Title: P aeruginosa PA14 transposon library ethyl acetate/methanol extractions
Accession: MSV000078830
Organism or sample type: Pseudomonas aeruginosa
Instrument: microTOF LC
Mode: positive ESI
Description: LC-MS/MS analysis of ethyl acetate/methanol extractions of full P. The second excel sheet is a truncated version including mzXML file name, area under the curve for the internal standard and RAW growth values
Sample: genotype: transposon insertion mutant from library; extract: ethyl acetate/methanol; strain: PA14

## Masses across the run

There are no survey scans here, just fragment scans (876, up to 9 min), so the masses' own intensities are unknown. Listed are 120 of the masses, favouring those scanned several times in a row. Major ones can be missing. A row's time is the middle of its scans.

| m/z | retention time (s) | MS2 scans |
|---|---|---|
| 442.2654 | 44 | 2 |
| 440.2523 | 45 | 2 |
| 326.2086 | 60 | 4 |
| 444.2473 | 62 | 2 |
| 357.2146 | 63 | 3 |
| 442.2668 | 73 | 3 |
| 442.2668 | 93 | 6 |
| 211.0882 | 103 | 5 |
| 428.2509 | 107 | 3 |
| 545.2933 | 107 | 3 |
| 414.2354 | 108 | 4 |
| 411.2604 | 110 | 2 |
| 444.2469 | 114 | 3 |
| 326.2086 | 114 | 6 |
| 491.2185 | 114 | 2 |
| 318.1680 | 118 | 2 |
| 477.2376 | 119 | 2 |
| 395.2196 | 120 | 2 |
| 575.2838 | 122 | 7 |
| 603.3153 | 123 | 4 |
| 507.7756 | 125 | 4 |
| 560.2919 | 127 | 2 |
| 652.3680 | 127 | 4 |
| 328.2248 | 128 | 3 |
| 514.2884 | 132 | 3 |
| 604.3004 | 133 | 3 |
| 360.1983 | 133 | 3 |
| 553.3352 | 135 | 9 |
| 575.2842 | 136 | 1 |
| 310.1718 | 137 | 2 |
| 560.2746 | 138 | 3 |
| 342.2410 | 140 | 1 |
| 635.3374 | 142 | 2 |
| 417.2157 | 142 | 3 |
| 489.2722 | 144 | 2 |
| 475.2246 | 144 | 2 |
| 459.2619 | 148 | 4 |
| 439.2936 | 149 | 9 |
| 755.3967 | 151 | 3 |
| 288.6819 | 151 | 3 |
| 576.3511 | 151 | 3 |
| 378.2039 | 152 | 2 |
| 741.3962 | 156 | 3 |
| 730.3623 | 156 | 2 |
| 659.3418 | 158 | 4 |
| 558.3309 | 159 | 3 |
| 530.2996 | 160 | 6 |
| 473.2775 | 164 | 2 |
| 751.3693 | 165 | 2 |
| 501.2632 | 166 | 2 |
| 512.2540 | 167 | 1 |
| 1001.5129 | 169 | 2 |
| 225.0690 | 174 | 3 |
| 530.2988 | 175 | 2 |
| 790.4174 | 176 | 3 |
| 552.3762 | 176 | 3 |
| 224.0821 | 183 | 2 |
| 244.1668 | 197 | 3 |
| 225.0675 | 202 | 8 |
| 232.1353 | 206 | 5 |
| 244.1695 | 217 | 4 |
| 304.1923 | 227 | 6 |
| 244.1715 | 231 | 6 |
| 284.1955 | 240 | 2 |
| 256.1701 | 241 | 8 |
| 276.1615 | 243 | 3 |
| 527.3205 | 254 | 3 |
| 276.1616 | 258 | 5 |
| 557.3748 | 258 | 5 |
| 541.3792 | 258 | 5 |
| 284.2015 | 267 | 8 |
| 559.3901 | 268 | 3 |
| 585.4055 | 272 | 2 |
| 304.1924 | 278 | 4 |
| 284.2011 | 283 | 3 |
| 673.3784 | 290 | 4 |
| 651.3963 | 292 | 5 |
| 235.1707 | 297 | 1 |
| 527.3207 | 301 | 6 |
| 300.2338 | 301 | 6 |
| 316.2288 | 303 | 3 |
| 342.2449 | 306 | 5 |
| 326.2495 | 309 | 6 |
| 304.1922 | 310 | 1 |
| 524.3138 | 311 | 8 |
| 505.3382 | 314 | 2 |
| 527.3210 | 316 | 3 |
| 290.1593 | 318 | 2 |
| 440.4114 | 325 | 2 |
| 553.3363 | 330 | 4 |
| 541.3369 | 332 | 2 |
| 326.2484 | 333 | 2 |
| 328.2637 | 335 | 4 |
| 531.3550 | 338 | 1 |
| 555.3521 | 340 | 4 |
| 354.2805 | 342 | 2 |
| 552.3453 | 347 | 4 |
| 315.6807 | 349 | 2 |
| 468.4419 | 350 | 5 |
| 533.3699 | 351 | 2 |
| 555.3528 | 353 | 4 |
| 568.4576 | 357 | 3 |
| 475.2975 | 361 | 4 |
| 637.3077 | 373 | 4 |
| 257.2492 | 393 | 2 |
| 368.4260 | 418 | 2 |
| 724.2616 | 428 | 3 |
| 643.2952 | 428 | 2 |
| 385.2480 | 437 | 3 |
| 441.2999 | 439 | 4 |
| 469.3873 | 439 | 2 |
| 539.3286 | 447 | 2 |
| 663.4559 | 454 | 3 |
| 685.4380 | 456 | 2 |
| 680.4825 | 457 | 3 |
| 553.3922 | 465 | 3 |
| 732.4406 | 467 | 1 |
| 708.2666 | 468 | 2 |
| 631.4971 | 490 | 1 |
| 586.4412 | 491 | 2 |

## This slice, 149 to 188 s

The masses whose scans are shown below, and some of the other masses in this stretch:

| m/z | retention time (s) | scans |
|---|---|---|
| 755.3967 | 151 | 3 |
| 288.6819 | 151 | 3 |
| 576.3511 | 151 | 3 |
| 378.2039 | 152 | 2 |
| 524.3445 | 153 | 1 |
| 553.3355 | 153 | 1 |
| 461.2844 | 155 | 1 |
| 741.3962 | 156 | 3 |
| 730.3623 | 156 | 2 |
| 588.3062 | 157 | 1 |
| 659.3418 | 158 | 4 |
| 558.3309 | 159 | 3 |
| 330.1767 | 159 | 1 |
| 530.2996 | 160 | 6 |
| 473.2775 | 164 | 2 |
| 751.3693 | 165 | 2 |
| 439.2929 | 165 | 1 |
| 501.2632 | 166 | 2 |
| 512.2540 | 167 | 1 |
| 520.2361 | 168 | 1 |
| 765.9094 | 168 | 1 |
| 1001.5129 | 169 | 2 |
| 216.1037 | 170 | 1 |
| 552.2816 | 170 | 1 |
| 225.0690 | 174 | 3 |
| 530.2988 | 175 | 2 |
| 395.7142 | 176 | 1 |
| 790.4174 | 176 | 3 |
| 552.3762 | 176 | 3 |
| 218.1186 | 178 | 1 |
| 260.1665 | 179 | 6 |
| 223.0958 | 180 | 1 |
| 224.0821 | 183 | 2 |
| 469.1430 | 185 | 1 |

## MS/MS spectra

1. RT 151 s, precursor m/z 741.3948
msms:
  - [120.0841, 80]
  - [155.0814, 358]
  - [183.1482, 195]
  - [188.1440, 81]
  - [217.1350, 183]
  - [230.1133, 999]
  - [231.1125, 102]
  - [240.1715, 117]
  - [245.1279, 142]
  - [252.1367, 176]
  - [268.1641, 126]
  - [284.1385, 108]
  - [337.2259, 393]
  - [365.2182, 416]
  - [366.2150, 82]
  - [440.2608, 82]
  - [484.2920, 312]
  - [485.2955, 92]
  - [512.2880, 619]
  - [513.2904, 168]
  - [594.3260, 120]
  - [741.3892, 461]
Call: Tentatively CCC(C)C(NC(=O)C1CCCN1C(=O)CNC(=O)C1CCCN1C(=O)C(N)Cc1ccccc1)C(=O)N1CCCC1C(=O)NC(CC(N)=O)C(=O)O or a related isomer (C36H52N8O9, [M+H]+).
Fragment ions: 155.0814 C7H11N2O2+; 183.1482 C10H19N2O+; 188.1440 C13H18N+; 217.1350 C13H17N2O+; 240.1715 C12H22N3O2+; 741.3892 precursor

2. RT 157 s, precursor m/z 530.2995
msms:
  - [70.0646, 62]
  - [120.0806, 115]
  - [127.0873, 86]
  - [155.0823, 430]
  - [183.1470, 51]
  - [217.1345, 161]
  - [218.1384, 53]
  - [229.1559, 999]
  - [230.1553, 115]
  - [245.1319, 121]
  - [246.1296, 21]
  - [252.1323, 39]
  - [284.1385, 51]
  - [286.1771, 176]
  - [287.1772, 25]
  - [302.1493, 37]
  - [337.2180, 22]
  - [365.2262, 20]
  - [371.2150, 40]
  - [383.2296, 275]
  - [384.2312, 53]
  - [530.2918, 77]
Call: Tentatively CCC(C)C(NC(=O)C1CCCN1C(=O)CNC(=O)C1CCCN1C(=O)C(N)Cc1ccccc1)C(=O)O or a related isomer (C27H39N5O6, [M+H]+). Class: Polypeptides.
Fragment ions: 70.0646 C4H8N+; 120.0806 C8H10N+; 127.0873 C6H11N2O+; 155.0823 C7H11N2O2+; 217.1345 C13H17N2O+; 230.1553 C15H20NO+; 245.1319 C19H17+; 530.2918 precursor
Possible structures for C27H39N5O6 [M+H]+ (probability): 36% CCC(C)C(NC(=O)C1CCCN1C(=O)CNC(=O)C1CCCN1C(=O)C(N)Cc1ccccc1)C(=O)O; 8% CC(C)CC(NC(=O)C1CCCN1C(=O)CNC(=O)C1CCCN1C(=O)C(N)Cc1ccccc1)C(=O)O (in silico); 4% CCC(C)C(NC(=O)C1CCCN1C(=O)C(Cc1ccccc1)NC(=O)C1CCCN1C(=O)CN)C(=O)O; 52% something else

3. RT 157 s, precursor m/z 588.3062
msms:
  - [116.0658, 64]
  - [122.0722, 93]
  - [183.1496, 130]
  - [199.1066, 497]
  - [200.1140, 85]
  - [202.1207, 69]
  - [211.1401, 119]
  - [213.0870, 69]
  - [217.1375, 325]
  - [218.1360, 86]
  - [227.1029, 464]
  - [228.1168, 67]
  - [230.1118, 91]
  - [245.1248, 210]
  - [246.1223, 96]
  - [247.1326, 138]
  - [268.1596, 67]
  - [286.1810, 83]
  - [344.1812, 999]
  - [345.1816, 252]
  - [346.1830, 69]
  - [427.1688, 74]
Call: C29H42N5O8+; most likely C29H41N5O8 as [M+H]+. No structure assigned. This scan alone may not settle the call.
Fragment ions: 122.0722 C6H8N3+; 183.1496 C10H19N2O+; 199.1066 C9H15N2O3+; 200.1140 C7H14N5O2+; 211.1401 C6H19N4O4+; 213.0870 C9H13N2O4+; 227.1029 C10H15N2O4+; 228.1168 C6H18N3O6+; 245.1248 C9H17N4O4+; 247.1326 C15H19O3+; 268.1596 C8H22N5O5+; 286.1810 C18H24NO2+

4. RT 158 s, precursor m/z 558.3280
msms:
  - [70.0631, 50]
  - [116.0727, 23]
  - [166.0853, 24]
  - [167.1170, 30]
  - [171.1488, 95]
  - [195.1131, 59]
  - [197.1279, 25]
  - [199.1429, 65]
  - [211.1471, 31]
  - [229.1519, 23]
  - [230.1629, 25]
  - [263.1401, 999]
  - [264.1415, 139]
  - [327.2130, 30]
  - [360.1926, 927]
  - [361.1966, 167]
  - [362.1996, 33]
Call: Likely CC(C)C(N)C(=O)NC(C(=O)N1CCCC1C(=O)N1CCCC1C(=O)NC(Cc1ccccc1)C(=O)O)C(C)C or a close isomer (C29H43N5O6, [M+H]+).
Fragment ions: 171.1488 C9H19N2O+; 195.1131 C10H15N2O2+; 199.1429 C10H19N2O2+; 360.1926 C19H26N3O4+

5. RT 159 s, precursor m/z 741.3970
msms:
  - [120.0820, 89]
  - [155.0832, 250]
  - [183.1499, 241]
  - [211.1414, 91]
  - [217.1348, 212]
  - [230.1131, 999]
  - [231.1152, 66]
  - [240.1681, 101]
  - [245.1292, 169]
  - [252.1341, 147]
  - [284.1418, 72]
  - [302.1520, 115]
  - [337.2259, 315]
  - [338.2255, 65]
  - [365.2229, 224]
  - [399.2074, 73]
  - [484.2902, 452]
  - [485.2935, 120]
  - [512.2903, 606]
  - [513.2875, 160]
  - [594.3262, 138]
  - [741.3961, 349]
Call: Tentatively CCC(C)C(NC(=O)C1CCCN1C(=O)CNC(=O)C1CCCN1C(=O)C(N)Cc1ccccc1)C(=O)N1CCCC1C(=O)NC(CC(N)=O)C(=O)O or a related isomer (C36H52N8O9, [M+H]+).
Fragment ions: 120.0820 C8H10N+; 155.0832 C7H11N2O2+; 183.1499 C10H19N2O+; 217.1348 C13H17N2O+; 252.1341 C12H18N3O3+; 741.3961 precursor

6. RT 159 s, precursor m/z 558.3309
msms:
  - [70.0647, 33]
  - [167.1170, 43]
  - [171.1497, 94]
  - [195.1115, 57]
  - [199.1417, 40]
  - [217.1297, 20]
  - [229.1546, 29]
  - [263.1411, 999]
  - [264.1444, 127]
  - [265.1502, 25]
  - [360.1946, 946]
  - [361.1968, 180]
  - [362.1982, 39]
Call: Likely CC(C)C(N)C(=O)NC(C(=O)N1CCCC1C(=O)N1CCCC1C(=O)NC(Cc1ccccc1)C(=O)O)C(C)C or a close isomer (C29H43N5O6, [M+H]+). Class: Polypeptides.
Fragment ions: 167.1170 C9H15N2O+; 171.1497 C9H19N2O+; 360.1946 C19H26N3O4+

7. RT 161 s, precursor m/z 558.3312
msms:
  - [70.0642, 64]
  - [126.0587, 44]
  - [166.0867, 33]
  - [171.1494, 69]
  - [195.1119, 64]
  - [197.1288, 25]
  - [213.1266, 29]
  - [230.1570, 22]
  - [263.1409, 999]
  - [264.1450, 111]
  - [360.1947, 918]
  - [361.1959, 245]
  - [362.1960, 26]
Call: Likely CC(C)C(N)C(=O)NC(C(=O)N1CCCC1C(=O)N1CCCC1C(=O)NC(Cc1ccccc1)C(=O)O)C(C)C or a close isomer (C29H43N5O6, [M+H]+).
Fragment ions: 70.0642 C4H8N+; 171.1494 C9H19N2O+; 195.1119 C10H15N2O2+; 360.1947 C19H26N3O4+

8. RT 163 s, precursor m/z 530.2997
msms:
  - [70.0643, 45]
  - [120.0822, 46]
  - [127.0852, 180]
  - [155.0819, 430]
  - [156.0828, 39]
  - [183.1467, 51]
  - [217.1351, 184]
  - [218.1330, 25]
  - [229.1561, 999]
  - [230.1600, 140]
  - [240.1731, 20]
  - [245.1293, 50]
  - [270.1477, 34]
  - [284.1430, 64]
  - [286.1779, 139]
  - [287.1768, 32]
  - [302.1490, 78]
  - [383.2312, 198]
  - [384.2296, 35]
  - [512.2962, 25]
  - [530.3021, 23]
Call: Tentatively CCC(C)C(NC(=O)C1CCCN1C(=O)CNC(=O)C1CCCN1C(=O)C(N)Cc1ccccc1)C(=O)O or a related isomer (C27H39N5O6, [M+H]+).
Fragment ions: 70.0643 C4H8N+; 120.0822 C8H10N+; 155.0819 C7H11N2O2+; 217.1351 C13H17N2O+; 245.1293 C14H17N2O2+; 284.1430 C21H18N+; 530.3021 precursor
Possible structures for C27H39N5O6 [M+H]+ (probability): 36% CCC(C)C(NC(=O)C1CCCN1C(=O)CNC(=O)C1CCCN1C(=O)C(N)Cc1ccccc1)C(=O)O; 8% CC(C)CC(NC(=O)C1CCCN1C(=O)CNC(=O)C1CCCN1C(=O)C(N)Cc1ccccc1)C(=O)O (in silico); 4% CCC(C)C(NC(=O)C1CCCN1C(=O)C(Cc1ccccc1)NC(=O)C1CCCN1C(=O)CN)C(=O)O; 52% something else

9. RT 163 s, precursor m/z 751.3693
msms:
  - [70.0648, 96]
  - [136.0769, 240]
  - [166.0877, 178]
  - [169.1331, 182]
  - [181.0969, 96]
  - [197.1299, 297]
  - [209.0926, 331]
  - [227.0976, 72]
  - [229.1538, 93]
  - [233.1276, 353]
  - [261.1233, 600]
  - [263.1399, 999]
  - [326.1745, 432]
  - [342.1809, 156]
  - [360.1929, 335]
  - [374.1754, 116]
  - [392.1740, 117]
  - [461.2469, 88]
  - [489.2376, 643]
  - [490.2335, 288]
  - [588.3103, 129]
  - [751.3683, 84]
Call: Likely CC(C)C(NC(=O)C1CCCN1C(=O)C(N)Cc1ccc(O)cc1)C(=O)NC(CCC(=O)O)C(=O)N1CCCC1C(=O)NC(Cc1ccccc1)C(=O)O or a close isomer (C38H50N6O10, [M+H]+).
Fragment ions: 70.0648 C4H8N+; 136.0769 C8H10NO+; 166.0877 C9H12NO2+; 169.1331 C9H17N2O+; 181.0969 C9H13N2O2+; 197.1299 C10H17N2O2+; 209.0926 C10H13N2O3+; 227.0976 C5H15N4O6+; 229.1538 C11H21N2O3+; 233.1276 C13H17N2O2+; 261.1233 C14H17N2O3+; 751.3683 precursor

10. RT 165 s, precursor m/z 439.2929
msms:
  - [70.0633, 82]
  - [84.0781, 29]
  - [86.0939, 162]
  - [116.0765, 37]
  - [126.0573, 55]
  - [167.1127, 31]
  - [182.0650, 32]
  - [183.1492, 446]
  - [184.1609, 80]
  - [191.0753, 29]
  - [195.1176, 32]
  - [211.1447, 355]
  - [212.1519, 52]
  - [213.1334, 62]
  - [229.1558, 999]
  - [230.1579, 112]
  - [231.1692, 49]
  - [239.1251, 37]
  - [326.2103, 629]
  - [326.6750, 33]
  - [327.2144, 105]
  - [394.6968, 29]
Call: C22H39N4O5+; most likely C22H38N4O5 as [M+H]+. No structure assigned. This scan alone may not settle the call.
Fragment ions: 70.0633 C4H8N+; 183.1492 C10H19N2O+; 211.1447 C11H19N2O2+; 213.1334 C9H17N4O2+; 229.1558 C11H21N2O3+; 231.1692 C11H23N2O3+

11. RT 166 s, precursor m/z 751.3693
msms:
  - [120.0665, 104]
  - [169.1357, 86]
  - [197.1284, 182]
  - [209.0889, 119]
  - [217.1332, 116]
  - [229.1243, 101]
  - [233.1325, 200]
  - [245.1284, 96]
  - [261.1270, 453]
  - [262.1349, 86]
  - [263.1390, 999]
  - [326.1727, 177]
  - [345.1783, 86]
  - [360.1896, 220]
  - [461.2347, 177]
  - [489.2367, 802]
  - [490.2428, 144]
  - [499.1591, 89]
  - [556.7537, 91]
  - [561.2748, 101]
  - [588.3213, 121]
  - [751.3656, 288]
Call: Likely CC(C)C(NC(=O)C1CCCN1C(=O)C(N)Cc1ccc(O)cc1)C(=O)NC(CCC(=O)O)C(=O)N1CCCC1C(=O)NC(Cc1ccccc1)C(=O)O or a close isomer (C38H50N6O10, [M+H]+). This scan alone may not settle the call.
Fragment ions: 120.0665 C4H10NO3+; 197.1284 C10H17N2O2+; 209.0889 C5H13N4O5+; 217.1332 C13H17N2O+; 233.1325 C18H17+; 245.1284 C14H17N2O2+; 261.1270 C19H17O+; 262.1349 C17H16N3+; 263.1390 C14H19N2O3+; 751.3656 precursor

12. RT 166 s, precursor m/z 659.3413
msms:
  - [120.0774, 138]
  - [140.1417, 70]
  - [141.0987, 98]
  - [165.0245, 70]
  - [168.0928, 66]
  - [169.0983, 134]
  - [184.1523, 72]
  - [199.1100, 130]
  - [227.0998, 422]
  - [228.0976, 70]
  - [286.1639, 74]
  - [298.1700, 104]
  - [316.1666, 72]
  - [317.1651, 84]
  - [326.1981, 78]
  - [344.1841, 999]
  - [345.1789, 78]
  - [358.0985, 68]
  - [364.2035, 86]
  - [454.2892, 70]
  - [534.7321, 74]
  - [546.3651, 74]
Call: C32H47N6O9+; most likely C32H46N6O9 as [M+H]+. No structure assigned. This scan alone may not settle the call.
Fragment ions: 120.0774 C3H10N3O2+; 140.1417 C9H18N+; 169.0983 C8H13N2O2+; 227.0998 C5H15N4O6+; 228.0976 C9H14N3O4+; 298.1700 C9H24N5O6+
Possible structures for C32H46N6O9 [M+H]+ (probability): 19% CC(N)C(=O)N1CCCC1C(=O)NC(Cc1ccccc1)C(=O)N1CCCC1C(=O)NC(CCC(=O)O)C(=O)NC(C(=O)O)C(C)C (in silico); 81% something else

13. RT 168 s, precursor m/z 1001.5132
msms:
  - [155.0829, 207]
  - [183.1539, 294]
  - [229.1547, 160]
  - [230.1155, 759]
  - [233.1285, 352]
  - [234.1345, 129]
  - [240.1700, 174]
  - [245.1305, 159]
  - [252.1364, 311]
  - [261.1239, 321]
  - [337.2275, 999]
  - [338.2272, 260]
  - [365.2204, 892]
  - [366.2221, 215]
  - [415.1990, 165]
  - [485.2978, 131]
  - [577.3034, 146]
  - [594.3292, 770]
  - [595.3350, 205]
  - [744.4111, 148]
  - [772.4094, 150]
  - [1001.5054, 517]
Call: Tentatively CCC(C)C(NC(=O)C1CCCN1C(=O)CNC(=O)C1CCCN1C(=O)C(Cc1ccccc1)NC(=O)C1CCCN1C(=O)C(N)Cc1ccc(O)cc1)C(=O)N1CCCC1C(=O)NC(CC(N)=O)C(=O)O or a related isomer (C50H68N10O12, [M+H]+). This scan alone may not settle the call.
Fragment ions: 155.0829 C7H11N2O2+; 229.1547 C11H21N2O3+; 233.1285 C13H17N2O2+; 1001.5054 precursor
Possible structures for C50H68N10O12 [M+H]+ (probability): 24% CCC(C)C(NC(=O)C1CCCN1C(=O)CNC(=O)C1CCCN1C(=O)C(Cc1ccccc1)NC(=O)C1CCCN1C(=O)C(N)Cc1ccc(O)cc1)C(=O)N1CCCC1C(=O)NC(CC(N)=O)C(=O)O; 76% something else

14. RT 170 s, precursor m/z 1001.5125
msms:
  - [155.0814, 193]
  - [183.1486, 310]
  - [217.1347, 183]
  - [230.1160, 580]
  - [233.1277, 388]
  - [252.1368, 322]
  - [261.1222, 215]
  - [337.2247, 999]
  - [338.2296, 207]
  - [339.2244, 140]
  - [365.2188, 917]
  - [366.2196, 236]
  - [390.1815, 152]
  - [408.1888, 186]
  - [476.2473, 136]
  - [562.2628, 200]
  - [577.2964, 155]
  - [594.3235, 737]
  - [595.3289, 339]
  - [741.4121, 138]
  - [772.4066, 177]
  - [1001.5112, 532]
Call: Tentatively CCC(C)C(NC(=O)C1CCCN1C(=O)CNC(=O)C1CCCN1C(=O)C(Cc1ccccc1)NC(=O)C1CCCN1C(=O)C(N)Cc1ccc(O)cc1)C(=O)N1CCCC1C(=O)NC(CC(N)=O)C(=O)O or a related isomer (C50H68N10O12, [M+H]+).
Fragment ions: 155.0814 C7H11N2O2+; 183.1486 C10H19N2O+; 217.1347 C13H17N2O+; 1001.5112 precursor
Possible structures for C50H68N10O12 [M+H]+ (probability): 38% CCC(C)C(NC(=O)C1CCCN1C(=O)CNC(=O)C1CCCN1C(=O)C(Cc1ccccc1)NC(=O)C1CCCN1C(=O)C(N)Cc1ccc(O)cc1)C(=O)N1CCCC1C(=O)NC(CC(N)=O)C(=O)O; 62% something else

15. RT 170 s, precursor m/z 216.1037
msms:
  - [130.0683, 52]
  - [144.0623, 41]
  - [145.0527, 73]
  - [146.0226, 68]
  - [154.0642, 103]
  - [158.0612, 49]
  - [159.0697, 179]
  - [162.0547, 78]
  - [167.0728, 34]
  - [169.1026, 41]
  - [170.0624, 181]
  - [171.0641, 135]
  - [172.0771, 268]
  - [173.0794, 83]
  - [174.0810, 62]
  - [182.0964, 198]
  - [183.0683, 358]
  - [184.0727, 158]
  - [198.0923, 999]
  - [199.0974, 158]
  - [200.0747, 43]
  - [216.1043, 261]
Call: Best ion formula, uncertain: C13H14NO2+.
Fragment ions: 154.0642 C11H8N+ (C2H6O2 lost); 158.0612 C10H8NO+ (C3H6O lost); 162.0547 C9H8NO2+ (C4H6 lost); 172.0771 C11H10NO+ (C2H4O lost); 198.0923 C13H12NO+ (H2O lost); 216.1043 precursor

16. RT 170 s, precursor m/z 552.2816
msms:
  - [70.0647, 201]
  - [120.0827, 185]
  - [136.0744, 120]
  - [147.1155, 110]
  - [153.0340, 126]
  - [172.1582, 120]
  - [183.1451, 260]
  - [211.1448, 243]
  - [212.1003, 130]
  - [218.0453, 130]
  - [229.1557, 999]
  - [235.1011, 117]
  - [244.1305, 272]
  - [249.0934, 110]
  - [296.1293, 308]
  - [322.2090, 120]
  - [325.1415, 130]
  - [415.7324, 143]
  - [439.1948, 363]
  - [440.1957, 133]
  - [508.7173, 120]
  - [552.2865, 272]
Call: Tentatively CCC(C)C(NC(=O)C1CCCN1C(=O)CNC(=O)C1CCCN1C(=O)C(N)Cc1ccccc1)C(=O)O or a related isomer (C27H39N5O6, [M+Na]+). Another ion of the same compound would help confirm this.
Fragment ions: 70.0647 C4H8N+

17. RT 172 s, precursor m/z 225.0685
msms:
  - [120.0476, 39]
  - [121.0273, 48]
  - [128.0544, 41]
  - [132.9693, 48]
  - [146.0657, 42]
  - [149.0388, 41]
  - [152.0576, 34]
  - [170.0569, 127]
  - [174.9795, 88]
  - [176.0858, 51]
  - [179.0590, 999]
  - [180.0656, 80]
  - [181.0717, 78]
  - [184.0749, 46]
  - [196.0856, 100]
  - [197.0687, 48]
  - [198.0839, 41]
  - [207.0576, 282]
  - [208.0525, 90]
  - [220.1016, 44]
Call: Tentatively phenazine-1-carboxylic acid, O=C(O)c1cccc2nc3ccccc3nc12 (C13H8N2O2, [M+H]+). This scan alone may not settle the call.
Fragment ions: 121.0273 C7H5O2+; 179.0590 C12H7N2+ (CH2O2 lost); 197.0687 C12H9N2O+ (CO lost); 207.0576 C13H7N2O+ (H2O lost)
Possible structures for C13H8N2O2 [M+H]+ (probability): 58% phenazine-1-carboxylic acid, O=C(O)c1cccc2nc3ccccc3nc12; 42% something else

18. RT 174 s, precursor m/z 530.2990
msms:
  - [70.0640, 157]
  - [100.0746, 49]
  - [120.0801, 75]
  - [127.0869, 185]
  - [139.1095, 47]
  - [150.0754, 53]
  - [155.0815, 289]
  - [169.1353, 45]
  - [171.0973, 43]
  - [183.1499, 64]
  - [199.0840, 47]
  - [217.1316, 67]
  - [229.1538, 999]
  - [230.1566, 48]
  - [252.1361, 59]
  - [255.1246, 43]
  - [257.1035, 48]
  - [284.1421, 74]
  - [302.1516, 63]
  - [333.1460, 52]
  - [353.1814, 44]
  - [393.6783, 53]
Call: Elutes with scan 16, and together they fit one molecule, C27H39N5O6, as [M+Na]+ there and [M+H]+ here. Tentatively CCC(C)C(NC(=O)C1CCCN1C(=O)CNC(=O)C1CCCN1C(=O)C(N)Cc1ccccc1)C(=O)O or a related isomer (C27H39N5O6, [M+H]+). This scan alone may not settle the call.
Fragment ions: 70.0640 C4H8N+; 100.0746 C5H10NO+; 120.0801 C8H10N+; 127.0869 C6H11N2O+; 150.0754 C5H12NO4+; 155.0815 C7H11N2O2+; 169.1353 C9H17N2O+; 183.1499 C10H19N2O+; 229.1538 C11H21N2O3+; 302.1516 C16H20N3O3+; 333.1460 C17H21N2O5+; 353.1814 C16H25N4O5+
Possible structures for C27H39N5O6 [M+H]+ (probability): 29% CCC(C)C(NC(=O)C1CCCN1C(=O)CNC(=O)C1CCCN1C(=O)C(N)Cc1ccccc1)C(=O)O; 7% CC(C)CC(NC(=O)C1CCCN1C(=O)CNC(=O)C1CCCN1C(=O)C(N)Cc1ccccc1)C(=O)O (in silico); 3% CCC(C)C(NC(=O)C1CCCN1C(=O)C(Cc1ccccc1)NC(=O)C1CCCN1C(=O)CN)C(=O)O; 61% something else

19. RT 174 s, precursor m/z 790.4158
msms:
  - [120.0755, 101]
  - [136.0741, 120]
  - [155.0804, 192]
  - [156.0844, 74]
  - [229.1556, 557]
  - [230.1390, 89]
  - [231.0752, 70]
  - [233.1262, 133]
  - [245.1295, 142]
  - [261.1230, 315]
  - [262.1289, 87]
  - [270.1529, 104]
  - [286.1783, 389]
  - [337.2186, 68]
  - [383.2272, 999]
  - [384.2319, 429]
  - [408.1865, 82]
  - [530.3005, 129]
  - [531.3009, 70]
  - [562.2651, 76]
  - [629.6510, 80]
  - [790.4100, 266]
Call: Tentatively CCC(C)C(NC(=O)C1CCCN1C(=O)CNC(=O)C1CCCN1C(=O)C(Cc1ccccc1)NC(=O)C1CCCN1C(=O)C(N)Cc1ccc(O)cc1)C(=O)O or a related isomer (C41H55N7O9, [M+H]+).
Fragment ions: 155.0804 C7H11N2O2+; 229.1556 C11H21N2O3+; 231.0752 C12H11N2O3+; 261.1230 C14H17N2O3+; 790.4100 precursor

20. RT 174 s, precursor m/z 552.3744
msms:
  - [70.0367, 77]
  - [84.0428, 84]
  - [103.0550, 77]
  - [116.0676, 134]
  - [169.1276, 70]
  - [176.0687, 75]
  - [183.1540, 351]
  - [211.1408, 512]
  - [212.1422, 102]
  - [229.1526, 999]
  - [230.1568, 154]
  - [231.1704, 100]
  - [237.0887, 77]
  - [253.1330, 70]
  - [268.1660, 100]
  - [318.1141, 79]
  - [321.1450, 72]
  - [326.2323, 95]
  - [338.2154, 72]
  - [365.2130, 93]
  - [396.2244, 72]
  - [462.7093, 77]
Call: Best ion formula, uncertain: C28H50N5O6+.
Fragment ions: 103.0550 C8H7+; 211.1408 C6H19N4O4+; 229.1526 C11H21N2O3+; 231.1704 C11H23N2O3+; 253.1330 C16H17N2O+; 268.1660 C13H22N3O3+; 321.1450 C16H21N2O5+; 396.2244 C18H30N5O5+
Possible structures for C28H49N5O6 [M+H]+ (probability): 13% CCC(C)C(N)C(=O)N1CCCC1C(=O)NC(C(=O)N1CCCC1C(=O)NC(C(=O)O)C(C)CC)C(C)CC (in silico); 87% something else

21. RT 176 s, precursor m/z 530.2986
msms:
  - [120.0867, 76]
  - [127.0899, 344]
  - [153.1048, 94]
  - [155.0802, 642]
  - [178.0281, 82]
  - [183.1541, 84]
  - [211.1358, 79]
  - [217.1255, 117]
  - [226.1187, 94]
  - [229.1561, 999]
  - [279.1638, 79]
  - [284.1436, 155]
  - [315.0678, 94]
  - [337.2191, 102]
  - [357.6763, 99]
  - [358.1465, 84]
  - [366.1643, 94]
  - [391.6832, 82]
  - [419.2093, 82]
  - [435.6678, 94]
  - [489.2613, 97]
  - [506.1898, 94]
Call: Elutes with scan 16, and together they fit one molecule, C27H39N5O6, as [M+Na]+ there and [M+H]+ here. Tentatively CCC(C)C(NC(=O)C1CCCN1C(=O)CNC(=O)C1CCCN1C(=O)C(N)Cc1ccccc1)C(=O)O or a related isomer (C27H39N5O6, [M+H]+). This scan alone may not settle the call.
Fragment ions: 226.1187 C10H16N3O3+; 279.1638 C10H23N4O5+; 284.1436 C21H18N+; 337.2191 C23H29O2+; 366.1643 C17H24N3O6+; 419.2093 C24H27N4O3+
Possible structures for C27H39N5O6 [M+H]+ (probability): 33% CCC(C)C(NC(=O)C1CCCN1C(=O)CNC(=O)C1CCCN1C(=O)C(N)Cc1ccccc1)C(=O)O; 7% CC(C)CC(NC(=O)C1CCCN1C(=O)CNC(=O)C1CCCN1C(=O)C(N)Cc1ccccc1)C(=O)O (in silico); 3% CCC(C)C(NC(=O)C1CCCN1C(=O)C(Cc1ccccc1)NC(=O)C1CCCN1C(=O)CN)C(=O)O; 57% something else

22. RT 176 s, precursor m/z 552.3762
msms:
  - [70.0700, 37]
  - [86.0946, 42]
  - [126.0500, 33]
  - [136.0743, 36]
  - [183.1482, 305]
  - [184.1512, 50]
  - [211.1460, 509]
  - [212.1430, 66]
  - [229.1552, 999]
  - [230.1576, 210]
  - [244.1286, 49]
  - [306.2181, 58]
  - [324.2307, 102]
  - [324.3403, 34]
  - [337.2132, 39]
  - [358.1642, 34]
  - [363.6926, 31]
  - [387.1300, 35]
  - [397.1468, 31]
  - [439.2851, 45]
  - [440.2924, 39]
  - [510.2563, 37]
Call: C28H50N5O6+; most likely C28H49N5O6 as [M+H]+. No structure assigned.
Fragment ions: 86.0946 C5H12N+; 183.1482 C10H19N2O+; 212.1430 C15H18N+; 229.1552 C11H21N2O3+; 244.1286 C10H18N3O4+; 306.2181 C17H28N3O2+; 324.2307 C17H30N3O3+
Possible structures for C28H49N5O6 [M+H]+ (probability): 15% CC(C)CC(N)C(=O)N1CCCC1C(=O)NC(CC(C)C)C(=O)N1CCCC1C(=O)NC(CC(C)C)C(=O)O; 3% CCC(C)C(N)C(=O)N1CCCC1C(=O)NC(C(=O)N1CCCC1C(=O)NC(C(=O)O)C(C)CC)C(C)CC (in silico); 82% something else

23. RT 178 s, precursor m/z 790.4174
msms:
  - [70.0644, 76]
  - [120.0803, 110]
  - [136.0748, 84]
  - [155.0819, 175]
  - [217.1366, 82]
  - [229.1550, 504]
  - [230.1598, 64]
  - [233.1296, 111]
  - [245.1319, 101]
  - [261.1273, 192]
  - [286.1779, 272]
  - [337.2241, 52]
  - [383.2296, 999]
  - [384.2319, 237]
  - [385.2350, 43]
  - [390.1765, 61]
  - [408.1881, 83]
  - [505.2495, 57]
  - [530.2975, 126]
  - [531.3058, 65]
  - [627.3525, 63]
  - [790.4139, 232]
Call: Tentatively CCC(C)C(NC(=O)C1CCCN1C(=O)CNC(=O)C1CCCN1C(=O)C(Cc1ccccc1)NC(=O)C1CCCN1C(=O)C(N)Cc1ccc(O)cc1)C(=O)O or a related isomer (C41H55N7O9, [M+H]+).
Fragment ions: 70.0644 C4H8N+; 120.0803 C8H10N+; 136.0748 C8H10NO+; 155.0819 C7H11N2O2+; 229.1550 C11H21N2O3+; 233.1296 C13H17N2O2+; 245.1319 C19H17+; 261.1273 C19H17O+; 790.4139 precursor

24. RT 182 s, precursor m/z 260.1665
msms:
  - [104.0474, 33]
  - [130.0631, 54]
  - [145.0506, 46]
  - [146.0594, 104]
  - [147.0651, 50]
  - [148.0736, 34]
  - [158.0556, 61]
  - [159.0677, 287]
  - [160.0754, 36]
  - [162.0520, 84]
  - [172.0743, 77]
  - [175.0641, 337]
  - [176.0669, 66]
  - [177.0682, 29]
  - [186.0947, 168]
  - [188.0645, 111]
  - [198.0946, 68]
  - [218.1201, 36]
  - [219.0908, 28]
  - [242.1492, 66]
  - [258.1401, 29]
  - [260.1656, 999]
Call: Reads as calcium adduct ion (CaC15H26N+).

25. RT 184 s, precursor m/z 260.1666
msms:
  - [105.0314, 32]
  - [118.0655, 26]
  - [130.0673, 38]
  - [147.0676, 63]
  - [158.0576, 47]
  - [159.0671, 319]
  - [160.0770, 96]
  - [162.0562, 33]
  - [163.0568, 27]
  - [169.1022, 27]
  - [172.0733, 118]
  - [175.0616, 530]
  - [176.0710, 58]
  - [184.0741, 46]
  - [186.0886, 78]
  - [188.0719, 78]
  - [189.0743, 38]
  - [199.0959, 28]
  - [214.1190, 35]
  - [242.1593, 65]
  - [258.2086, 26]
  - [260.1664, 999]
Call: Reads as calcium adduct ion (CaC15H26N+).

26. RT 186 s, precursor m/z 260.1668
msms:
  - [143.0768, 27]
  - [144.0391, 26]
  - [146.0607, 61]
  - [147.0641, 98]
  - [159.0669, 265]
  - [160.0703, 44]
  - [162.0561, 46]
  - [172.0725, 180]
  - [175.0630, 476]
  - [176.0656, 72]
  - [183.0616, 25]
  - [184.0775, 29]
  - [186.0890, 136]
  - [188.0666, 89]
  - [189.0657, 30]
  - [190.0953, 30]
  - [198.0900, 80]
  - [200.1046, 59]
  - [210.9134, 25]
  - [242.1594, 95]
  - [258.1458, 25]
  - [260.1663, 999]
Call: Reads as calcium adduct ion (CaC15H26N+).

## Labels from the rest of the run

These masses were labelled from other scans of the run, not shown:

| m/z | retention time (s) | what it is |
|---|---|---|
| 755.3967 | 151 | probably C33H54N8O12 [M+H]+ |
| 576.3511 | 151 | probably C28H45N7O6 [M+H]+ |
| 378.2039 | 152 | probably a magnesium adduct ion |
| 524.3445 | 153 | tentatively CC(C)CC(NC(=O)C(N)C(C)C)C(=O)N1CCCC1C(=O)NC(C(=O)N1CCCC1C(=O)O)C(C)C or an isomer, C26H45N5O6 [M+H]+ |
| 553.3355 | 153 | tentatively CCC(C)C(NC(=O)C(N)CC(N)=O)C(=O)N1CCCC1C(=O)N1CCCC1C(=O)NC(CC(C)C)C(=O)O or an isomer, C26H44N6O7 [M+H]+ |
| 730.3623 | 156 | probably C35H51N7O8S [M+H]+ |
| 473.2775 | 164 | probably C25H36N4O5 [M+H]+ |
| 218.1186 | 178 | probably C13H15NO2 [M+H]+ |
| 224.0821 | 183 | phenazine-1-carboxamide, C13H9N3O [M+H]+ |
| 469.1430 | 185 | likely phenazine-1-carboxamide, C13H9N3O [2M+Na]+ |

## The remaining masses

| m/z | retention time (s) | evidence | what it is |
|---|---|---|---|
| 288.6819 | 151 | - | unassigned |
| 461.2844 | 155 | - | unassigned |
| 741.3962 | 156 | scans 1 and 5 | tentatively CCC(C)C(NC(=O)C1CCCN1C(=O)CNC(=O)C1CCCN1C(=O)C(N)Cc1ccccc1)C(=O)N1CCCC1C(=O)NC(CC(N)=O)C(=O)O or an isomer, C36H52N8O9 [M+H]+ |
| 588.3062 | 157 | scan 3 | probably C29H41N5O8 [M+H]+ |
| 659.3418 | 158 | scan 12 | probably C32H46N6O9 [M+H]+ |
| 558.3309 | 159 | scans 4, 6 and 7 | likely CC(C)C(N)C(=O)NC(C(=O)N1CCCC1C(=O)N1CCCC1C(=O)NC(Cc1ccccc1)C(=O)O)C(C)C or an isomer, C29H43N5O6 [M+H]+ |
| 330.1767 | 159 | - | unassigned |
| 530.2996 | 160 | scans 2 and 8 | tentatively CCC(C)C(NC(=O)C1CCCN1C(=O)CNC(=O)C1CCCN1C(=O)C(N)Cc1ccccc1)C(=O)O or an isomer, C27H39N5O6 [M+H]+ |
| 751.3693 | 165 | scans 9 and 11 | likely CC(C)C(NC(=O)C1CCCN1C(=O)C(N)Cc1ccc(O)cc1)C(=O)NC(CCC(=O)O)C(=O)N1CCCC1C(=O)NC(Cc1ccccc1)C(=O)O or an isomer, C38H50N6O10 [M+H]+ |
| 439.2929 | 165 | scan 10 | probably C22H38N4O5 [M+H]+ |
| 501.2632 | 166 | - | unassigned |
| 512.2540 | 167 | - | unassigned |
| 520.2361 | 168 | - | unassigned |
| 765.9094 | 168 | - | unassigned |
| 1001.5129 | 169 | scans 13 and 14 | tentatively CCC(C)C(NC(=O)C1CCCN1C(=O)CNC(=O)C1CCCN1C(=O)C(Cc1ccccc1)NC(=O)C1CCCN1C(=O)C(N)Cc1ccc(O)cc1)C(=O)N1CCCC1C(=O)NC(CC(N)=O)C(=O)O or an isomer, C50H68N10O12 [M+H]+ |
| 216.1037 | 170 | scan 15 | tentatively C13H14NO2+ |
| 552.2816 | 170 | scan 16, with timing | probably [M+Na]+ of the molecule that gives 530.2988 (C27H39N5O6) |
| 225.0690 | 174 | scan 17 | tentatively phenazine-1-carboxylic acid, C13H8N2O2 [M+H]+ |
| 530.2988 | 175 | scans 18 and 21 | tentatively CCC(C)C(NC(=O)C1CCCN1C(=O)CNC(=O)C1CCCN1C(=O)C(N)Cc1ccccc1)C(=O)O or an isomer, C27H39N5O6 [M+H]+ |
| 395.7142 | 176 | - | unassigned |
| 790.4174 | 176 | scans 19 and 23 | tentatively CCC(C)C(NC(=O)C1CCCN1C(=O)CNC(=O)C1CCCN1C(=O)C(Cc1ccccc1)NC(=O)C1CCCN1C(=O)C(N)Cc1ccc(O)cc1)C(=O)O or an isomer, C41H55N7O9 [M+H]+ |
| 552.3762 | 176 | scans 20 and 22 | probably C28H49N5O6 [M+H]+ |
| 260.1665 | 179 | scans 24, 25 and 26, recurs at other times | probably a calcium adduct ion (perhaps background, or a peak's tail) |
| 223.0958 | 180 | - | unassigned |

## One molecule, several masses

- At 175 s, 2 masses probably come from one molecule, tentatively CCC(C)C(NC(=O)C1CCCN1C(=O)CNC(=O)C1CCCN1C(=O)C(N)Cc1ccccc1)C(=O)O or an isomer (C27H39N5O6): 530.2988 [M+H]+ and 552.2816 [M+Na]+.